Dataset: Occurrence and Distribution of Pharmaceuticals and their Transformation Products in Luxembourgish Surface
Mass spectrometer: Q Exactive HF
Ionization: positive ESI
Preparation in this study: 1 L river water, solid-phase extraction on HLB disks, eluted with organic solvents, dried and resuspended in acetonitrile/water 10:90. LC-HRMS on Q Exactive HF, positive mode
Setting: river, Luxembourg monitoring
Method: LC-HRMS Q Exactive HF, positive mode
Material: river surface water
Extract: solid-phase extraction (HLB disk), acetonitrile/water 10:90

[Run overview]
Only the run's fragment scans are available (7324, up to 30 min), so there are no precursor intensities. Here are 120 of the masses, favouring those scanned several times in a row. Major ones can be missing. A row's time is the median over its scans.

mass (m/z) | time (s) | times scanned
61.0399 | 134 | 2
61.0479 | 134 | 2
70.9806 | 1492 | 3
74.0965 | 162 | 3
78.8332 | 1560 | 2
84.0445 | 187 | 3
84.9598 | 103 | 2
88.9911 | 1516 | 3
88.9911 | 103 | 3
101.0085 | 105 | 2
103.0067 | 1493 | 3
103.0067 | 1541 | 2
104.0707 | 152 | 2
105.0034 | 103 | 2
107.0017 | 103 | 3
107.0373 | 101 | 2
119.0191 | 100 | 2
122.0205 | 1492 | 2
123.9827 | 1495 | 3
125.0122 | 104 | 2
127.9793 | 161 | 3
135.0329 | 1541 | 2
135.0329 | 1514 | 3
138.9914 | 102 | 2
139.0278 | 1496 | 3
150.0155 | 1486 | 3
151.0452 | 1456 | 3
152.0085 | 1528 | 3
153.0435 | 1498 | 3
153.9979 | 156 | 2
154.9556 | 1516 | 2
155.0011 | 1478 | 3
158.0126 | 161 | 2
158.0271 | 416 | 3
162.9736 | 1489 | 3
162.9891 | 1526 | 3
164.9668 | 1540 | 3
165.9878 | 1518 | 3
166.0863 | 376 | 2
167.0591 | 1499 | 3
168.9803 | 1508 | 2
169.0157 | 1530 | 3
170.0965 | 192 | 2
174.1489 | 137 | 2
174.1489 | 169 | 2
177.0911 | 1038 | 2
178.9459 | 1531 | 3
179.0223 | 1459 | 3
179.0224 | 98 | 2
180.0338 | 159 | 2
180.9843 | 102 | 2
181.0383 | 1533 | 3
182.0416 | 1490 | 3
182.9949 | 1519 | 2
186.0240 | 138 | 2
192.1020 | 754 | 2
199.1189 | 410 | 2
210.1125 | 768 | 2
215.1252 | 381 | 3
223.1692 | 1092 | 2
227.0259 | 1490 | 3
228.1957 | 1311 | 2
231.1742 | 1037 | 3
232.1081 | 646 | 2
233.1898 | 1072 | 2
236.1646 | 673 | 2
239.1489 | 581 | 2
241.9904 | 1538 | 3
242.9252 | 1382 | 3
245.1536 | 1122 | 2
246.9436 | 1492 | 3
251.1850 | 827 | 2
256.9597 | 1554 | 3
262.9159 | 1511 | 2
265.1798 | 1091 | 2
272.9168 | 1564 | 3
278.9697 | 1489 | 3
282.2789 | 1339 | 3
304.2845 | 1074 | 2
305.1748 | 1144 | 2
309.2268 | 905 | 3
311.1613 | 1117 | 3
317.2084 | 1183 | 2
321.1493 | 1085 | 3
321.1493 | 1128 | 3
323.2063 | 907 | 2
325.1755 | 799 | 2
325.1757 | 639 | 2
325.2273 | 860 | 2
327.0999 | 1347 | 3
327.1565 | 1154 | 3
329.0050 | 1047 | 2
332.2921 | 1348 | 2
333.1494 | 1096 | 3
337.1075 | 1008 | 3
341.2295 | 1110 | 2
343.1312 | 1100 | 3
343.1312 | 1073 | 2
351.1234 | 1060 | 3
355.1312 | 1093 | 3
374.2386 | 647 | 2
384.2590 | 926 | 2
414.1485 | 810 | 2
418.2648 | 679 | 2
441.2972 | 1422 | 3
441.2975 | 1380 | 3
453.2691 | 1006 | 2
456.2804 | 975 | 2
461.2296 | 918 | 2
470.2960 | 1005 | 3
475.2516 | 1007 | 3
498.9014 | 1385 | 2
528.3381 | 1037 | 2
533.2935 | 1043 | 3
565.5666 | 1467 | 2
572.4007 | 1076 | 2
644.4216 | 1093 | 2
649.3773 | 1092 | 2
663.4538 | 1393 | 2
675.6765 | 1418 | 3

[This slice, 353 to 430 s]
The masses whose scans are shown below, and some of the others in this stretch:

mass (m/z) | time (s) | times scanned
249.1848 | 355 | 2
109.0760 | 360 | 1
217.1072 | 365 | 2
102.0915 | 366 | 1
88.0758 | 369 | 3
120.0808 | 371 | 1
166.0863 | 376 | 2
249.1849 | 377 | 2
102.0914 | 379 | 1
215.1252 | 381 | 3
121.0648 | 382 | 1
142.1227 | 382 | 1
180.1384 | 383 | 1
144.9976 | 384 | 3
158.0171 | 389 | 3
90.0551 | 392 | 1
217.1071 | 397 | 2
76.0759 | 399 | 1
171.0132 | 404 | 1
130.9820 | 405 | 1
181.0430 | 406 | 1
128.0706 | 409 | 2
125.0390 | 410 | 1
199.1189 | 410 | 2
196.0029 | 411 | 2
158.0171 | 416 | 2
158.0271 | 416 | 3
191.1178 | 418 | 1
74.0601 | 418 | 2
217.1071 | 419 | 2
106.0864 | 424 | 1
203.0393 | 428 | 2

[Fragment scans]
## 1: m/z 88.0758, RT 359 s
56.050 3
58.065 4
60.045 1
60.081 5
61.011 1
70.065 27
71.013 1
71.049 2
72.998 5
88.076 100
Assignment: Composition C4H10NO+; not identified further. Estimated probability 1.00.

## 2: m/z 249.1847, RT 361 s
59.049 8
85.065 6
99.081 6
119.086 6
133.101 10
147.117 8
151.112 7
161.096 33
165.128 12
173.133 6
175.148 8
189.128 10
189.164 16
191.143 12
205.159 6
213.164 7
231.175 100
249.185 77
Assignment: Fragment formulas: 231.175 C16H23O+, 189.164 C14H21+, 165.128 C11H17O+, 161.096 C11H13O+. C16H25O2+; most likely C16H24O2 as [M+H]+. No structure assigned. Estimated probability 0.80.

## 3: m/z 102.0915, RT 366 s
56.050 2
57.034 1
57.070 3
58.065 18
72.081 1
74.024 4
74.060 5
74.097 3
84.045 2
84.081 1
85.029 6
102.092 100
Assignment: Assigned ions: 74.097 C4H12N+, 74.060 C3H8NO+, 58.065 C3H8N+, 57.070 C4H9+. Composition C5H12NO+; not identified further. Estimated probability 1.00.

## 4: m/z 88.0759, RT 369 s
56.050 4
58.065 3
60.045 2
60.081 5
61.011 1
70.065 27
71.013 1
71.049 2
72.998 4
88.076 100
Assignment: Fragment formulas: 71.049 C4H7O+, 70.065 C4H8N+, 60.081 C3H10N+, 60.045 C2H6NO+, 58.065 C3H8N+, 56.050 C3H6N+. C4H10NO+; most likely C4H9NO as [M+H]+. No structure assigned. Estimated probability 0.92.
Structure candidates for C4H9NO [M+H]+, most likely first: 3-iminobutan-2-ol, CC(=N)C(C)O 0.07; 4-iminobutan-2-ol, CC(O)CC=N 0.07; 4-iminobutan-1-ol, N=CCCCO 0.05; other 0.81

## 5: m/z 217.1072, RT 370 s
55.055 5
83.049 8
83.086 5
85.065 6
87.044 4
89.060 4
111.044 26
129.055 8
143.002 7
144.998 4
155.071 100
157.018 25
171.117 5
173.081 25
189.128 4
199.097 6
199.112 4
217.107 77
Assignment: Peaks explained: 173.081 C8H13O4+, 155.071 C8H11O3+, 129.055 C6H9O3+, 111.044 C6H7O2+. Composition C10H17O5+; not identified further. Estimated probability 0.95.

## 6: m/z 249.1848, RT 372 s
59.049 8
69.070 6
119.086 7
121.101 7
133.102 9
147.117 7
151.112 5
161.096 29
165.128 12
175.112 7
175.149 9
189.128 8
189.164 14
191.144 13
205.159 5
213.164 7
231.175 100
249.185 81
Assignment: Fragment formulas: 231.175 C16H23O+, 191.144 C13H19O+, 189.164 C14H21+, 161.096 C11H13O+. C16H25O2+; most likely C16H24O2 as [M+H]+. No structure assigned. Estimated probability 0.80.

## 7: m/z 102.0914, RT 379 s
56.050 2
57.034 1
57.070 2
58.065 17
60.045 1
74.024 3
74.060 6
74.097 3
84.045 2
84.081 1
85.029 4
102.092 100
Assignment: Peaks explained: 74.060 C3H8NO+, 58.065 C3H8N+. Composition C5H12NO+; not identified further. Estimated probability 1.00.

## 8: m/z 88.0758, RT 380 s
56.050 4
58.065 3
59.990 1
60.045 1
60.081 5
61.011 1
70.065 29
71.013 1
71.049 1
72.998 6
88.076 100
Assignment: Fragment formulas: 70.065 C4H8N+, 60.081 C3H10N+, 56.050 C3H6N+. C4H10NO+; most likely C4H9NO as [M+H]+. No structure assigned. Estimated probability 0.92.
Structure candidates for C4H9NO [M+H]+, most likely first: 3-iminobutan-2-ol, CC(=N)C(C)O 0.07; 4-iminobutan-2-ol, CC(O)CC=N 0.07; 4-iminobutan-1-ol, N=CCCCO 0.05; other 0.81

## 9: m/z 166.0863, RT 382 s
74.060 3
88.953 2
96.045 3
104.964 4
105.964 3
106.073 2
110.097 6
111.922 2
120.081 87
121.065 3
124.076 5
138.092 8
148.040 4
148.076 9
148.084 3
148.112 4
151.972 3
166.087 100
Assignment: Composition C9H12NO2+; not identified further. Estimated probability 1.00. Likely class: Carboxylic acids and derivatives.

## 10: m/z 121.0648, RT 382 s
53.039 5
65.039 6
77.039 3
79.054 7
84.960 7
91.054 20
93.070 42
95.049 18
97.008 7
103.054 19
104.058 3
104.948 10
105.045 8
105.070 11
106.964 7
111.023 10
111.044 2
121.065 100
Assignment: Assigned product ions: 103.054 C8H7+, 93.070 C7H9+, 91.054 C7H7+. Composition C8H9O+; not identified further. Estimated probability 1.00.

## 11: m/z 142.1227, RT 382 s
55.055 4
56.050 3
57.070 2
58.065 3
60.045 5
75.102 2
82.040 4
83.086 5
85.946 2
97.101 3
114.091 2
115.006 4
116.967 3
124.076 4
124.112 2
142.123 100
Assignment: Peaks explained: 83.086 C6H11+, 60.045 C2H6NO+, 55.055 C4H7+. Composition C8H16NO+; not identified further. Estimated probability 0.97.
Structure candidates for C8H15NO [M+H]+, most likely first: N-Cyclohexylacetamide, CC(=O)NC1CCCCC1 0.25; other 0.75

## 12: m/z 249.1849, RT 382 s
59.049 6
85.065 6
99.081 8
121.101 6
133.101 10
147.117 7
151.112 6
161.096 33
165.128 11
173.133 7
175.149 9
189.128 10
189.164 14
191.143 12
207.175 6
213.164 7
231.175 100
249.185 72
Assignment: Assigned ions: 231.175 C16H23O+, 189.164 C14H21+, 161.096 C11H13O+. C16H25O2+; most likely C16H24O2 as [M+H]+. No structure assigned. Estimated probability 0.80.

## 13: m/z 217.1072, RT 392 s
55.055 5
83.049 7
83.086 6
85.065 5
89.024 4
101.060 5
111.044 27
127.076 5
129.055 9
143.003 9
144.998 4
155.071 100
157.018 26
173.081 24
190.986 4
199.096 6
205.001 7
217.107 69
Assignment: Assigned product ions: 173.081 C8H13O4+, 155.071 C8H11O3+, 111.044 C6H7O2+. C10H17O5+; most likely C10H16O5 as [M+H]+. No structure assigned. Estimated probability 0.81.
Structure candidates, most likely first: Lactone G (AA-DEG), O=C1CCCCC(=O)OCCOCCO1 as [M+H]+ 0.21; bis(2-hydroxyethyl) hexanedioate, O=C(CCCCC(=O)OCCO)OCCO as [M+H-H2O]+ 0.06; other 0.73

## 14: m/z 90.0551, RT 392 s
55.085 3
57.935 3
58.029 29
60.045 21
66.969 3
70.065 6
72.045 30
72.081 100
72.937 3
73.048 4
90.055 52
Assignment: Losses from the precursor: H2O to 72.045, CH2O to 60.045, CH4O to 58.029. Fragment formulas: 72.045 C3H6NO+, 60.045 C2H6NO+, 58.029 C2H4NO+. C3H8NO2+; most likely C3H7NO2 as [M+H]+. No structure assigned.

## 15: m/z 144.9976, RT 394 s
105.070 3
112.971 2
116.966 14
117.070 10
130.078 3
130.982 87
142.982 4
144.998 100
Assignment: Likely inorganic or metal-containing ion. Estimated probability 0.80.

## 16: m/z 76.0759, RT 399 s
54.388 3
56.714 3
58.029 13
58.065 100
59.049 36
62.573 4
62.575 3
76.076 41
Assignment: Losses from the precursor: NH3 to 59.049, H2O to 58.065. Fragment formulas: 59.049 C3H7O+, 58.065 C3H8N+. C3H10NO+; most likely C3H9NO as [M+H]+. No structure assigned. Estimated probability 0.98. Likely class: Organonitrogen compounds.
Structure candidates for C3H9NO [M+H]+, most likely first: Alaninol, CC(N)CO 0.34; 3-Amino-1-propanol, NCCCO 0.06; 1-Amino-2-propanol, CC(O)CN 0.04; other 0.56

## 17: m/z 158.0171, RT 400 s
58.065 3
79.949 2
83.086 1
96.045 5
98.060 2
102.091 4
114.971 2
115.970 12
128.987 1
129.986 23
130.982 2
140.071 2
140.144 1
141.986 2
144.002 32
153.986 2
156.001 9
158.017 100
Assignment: Likely metal adduct ion. Estimated probability 0.65.

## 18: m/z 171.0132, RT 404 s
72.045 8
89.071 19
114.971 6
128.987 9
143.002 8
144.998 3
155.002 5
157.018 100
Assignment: No formula scored well. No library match.

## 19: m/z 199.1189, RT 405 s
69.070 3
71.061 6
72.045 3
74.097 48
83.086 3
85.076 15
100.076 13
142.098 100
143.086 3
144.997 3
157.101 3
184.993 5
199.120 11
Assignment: Assigned product ions: 142.098 C6H12N3O+, 74.097 C4H12N+. Tentatively Mebicar, CN1C(=O)N(C)C2C1N(C)C(=O)N2C (C8H14N4O2, [M+H]+). Estimated probability 0.69. Likely class: Azolidines.
Structure candidates for C8H14N4O2 [M+H]+, most likely first: Mebicar, CN1C(=O)N(C)C2C1N(C)C(=O)N2C 0.69; other 0.31

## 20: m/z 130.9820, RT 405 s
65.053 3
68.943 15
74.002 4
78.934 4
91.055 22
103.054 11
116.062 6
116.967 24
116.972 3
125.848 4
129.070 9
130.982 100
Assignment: No formula scored well. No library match.

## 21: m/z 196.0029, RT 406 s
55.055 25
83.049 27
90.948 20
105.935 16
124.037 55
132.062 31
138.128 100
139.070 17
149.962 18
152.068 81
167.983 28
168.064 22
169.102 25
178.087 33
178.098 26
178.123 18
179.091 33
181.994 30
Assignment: Likely inorganic or metal-containing ion. A better scan would help confirm this. Estimated probability 0.78.

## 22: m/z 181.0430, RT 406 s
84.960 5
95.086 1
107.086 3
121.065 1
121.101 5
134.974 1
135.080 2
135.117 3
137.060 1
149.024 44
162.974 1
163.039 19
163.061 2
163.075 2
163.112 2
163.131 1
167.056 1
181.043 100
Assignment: No formula scored well. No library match.

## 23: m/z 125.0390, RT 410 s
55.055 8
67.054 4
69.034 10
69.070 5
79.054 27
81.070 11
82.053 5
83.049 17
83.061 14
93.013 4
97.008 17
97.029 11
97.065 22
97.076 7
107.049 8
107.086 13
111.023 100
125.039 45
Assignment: Losses from the precursor: C2H4 to 97.008. No formula scored well. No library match.

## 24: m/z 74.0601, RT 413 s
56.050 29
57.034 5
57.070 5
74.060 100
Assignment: Losses from the precursor: NH3 to 57.034, H2O to 56.050. Peaks explained: 57.034 C3H5O+, 56.050 C3H6N+. C3H8NO+; most likely C3H7NO as [M+H]+. No structure assigned. Estimated probability 0.92.
Structure candidates for C3H7NO [M+H]+, most likely first: Aminoacetone, CC(=O)CN 0.51; other 0.49

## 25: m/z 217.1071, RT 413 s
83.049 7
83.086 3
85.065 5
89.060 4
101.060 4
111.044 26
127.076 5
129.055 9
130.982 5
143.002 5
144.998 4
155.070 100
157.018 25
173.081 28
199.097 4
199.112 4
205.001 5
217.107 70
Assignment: C10H17O5+; most likely C10H16O5 as [M+H]+. No structure assigned. A better scan would help confirm this. Estimated probability 0.76.
Structure candidates, most likely first: Lactone G (AA-DEG), O=C1CCCCC(=O)OCCOCCO1 as [M+H]+ 0.17; bis(2-hydroxyethyl) hexanedioate, O=C(CCCCC(=O)OCCO)OCCO as [M+H-H2O]+ 0.05; other 0.78

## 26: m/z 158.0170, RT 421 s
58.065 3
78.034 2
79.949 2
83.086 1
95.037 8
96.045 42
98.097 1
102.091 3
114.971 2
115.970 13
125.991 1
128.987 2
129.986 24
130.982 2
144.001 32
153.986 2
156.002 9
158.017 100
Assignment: Losses from the precursor: C2H4 to 129.986, C3H6 to 115.970. No formula scored well. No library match.

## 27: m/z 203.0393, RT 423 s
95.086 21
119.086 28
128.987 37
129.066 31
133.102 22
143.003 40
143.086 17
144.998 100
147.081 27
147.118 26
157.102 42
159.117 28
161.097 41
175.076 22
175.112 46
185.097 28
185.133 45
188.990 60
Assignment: By mass alone: 95.086 C7H11+. No formula scored well. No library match.

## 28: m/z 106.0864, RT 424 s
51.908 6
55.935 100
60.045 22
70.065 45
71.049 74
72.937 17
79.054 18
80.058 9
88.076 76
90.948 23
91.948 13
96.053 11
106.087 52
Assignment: Losses from the precursor: H2O to 88.076, H2O + NH3 to 71.049, 2 H2O to 70.065, C2H6O to 60.045. Fragment formulas: 88.076 C4H10NO+, 71.049 C4H7O+, 70.065 C4H8N+. C4H12NO2+; most likely C4H11NO2 as [M+H]+. No structure assigned. Estimated probability 0.99.
Structure candidates for C4H11NO2 [M+H]+, most likely first: 2-aminobutane-1,4-diol, NC(CO)CCO 0.10; 2-Amino-2-methyl-1,3-propanediol, CC(N)(CO)CO 0.10; 3-aminobutane-1,2-diol, CC(N)C(O)CO 0.05; Threoninol, CC(O)C(N)CO 0.04; 2-aminobutane-1,1-diol, CCC(N)C(O)O 0.04; other 0.67

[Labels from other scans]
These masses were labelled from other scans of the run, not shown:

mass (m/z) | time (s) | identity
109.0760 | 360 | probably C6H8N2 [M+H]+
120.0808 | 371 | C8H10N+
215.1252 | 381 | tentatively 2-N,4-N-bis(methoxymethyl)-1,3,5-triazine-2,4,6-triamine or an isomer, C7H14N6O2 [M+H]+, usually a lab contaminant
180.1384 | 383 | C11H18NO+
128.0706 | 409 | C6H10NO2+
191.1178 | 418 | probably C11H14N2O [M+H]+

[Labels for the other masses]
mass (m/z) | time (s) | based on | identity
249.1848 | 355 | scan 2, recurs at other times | probably C16H24O2 [M+H]+ (perhaps background, or a peak's tail)
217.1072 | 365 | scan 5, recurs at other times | C10H17O5+ (perhaps background, or a peak's tail)
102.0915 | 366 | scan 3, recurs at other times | C5H12NO+ (perhaps background, or a peak's tail)
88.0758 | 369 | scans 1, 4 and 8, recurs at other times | probably C4H9NO [M+H]+ (perhaps background, or a peak's tail)
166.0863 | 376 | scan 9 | C9H12NO2+
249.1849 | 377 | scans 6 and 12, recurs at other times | probably C16H24O2 [M+H]+ (perhaps background, or a peak's tail)
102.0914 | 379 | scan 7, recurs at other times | C5H12NO+ (perhaps background, or a peak's tail)
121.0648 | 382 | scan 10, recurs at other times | C8H9O+ (perhaps background, or a peak's tail)
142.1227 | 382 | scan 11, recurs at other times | C8H16NO+ (perhaps background, or a peak's tail)
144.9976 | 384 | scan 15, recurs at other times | probably an inorganic or metal-containing ion (perhaps background, or a peak's tail)
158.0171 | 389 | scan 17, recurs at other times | probably a metal adduct ion (perhaps background, or a peak's tail)
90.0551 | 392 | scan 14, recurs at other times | probably C3H7NO2 [M+H]+ (perhaps background, or a peak's tail)
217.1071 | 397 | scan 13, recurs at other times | probably C10H16O5 [M+H]+ (perhaps background, or a peak's tail)
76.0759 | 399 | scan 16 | probably C3H9NO [M+H]+
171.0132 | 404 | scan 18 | unknown
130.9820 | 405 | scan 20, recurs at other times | unknown (perhaps background, or a peak's tail)
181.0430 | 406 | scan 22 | unknown
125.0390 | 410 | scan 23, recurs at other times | unknown (perhaps background, or a peak's tail)
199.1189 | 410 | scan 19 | tentatively Mebicar, C8H14N4O2 [M+H]+
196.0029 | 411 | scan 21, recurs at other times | probably an inorganic or metal-containing ion (perhaps background, or a peak's tail)
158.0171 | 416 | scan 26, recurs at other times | unknown (perhaps background, or a peak's tail)
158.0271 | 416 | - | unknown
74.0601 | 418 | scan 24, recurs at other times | probably C3H7NO [M+H]+ (perhaps background, or a peak's tail)
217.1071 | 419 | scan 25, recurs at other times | probably C10H16O5 [M+H]+ (perhaps background, or a peak's tail)
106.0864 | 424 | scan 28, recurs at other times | probably C4H11NO2 [M+H]+ (perhaps background, or a peak's tail)
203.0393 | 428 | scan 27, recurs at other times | unknown (perhaps background, or a peak's tail)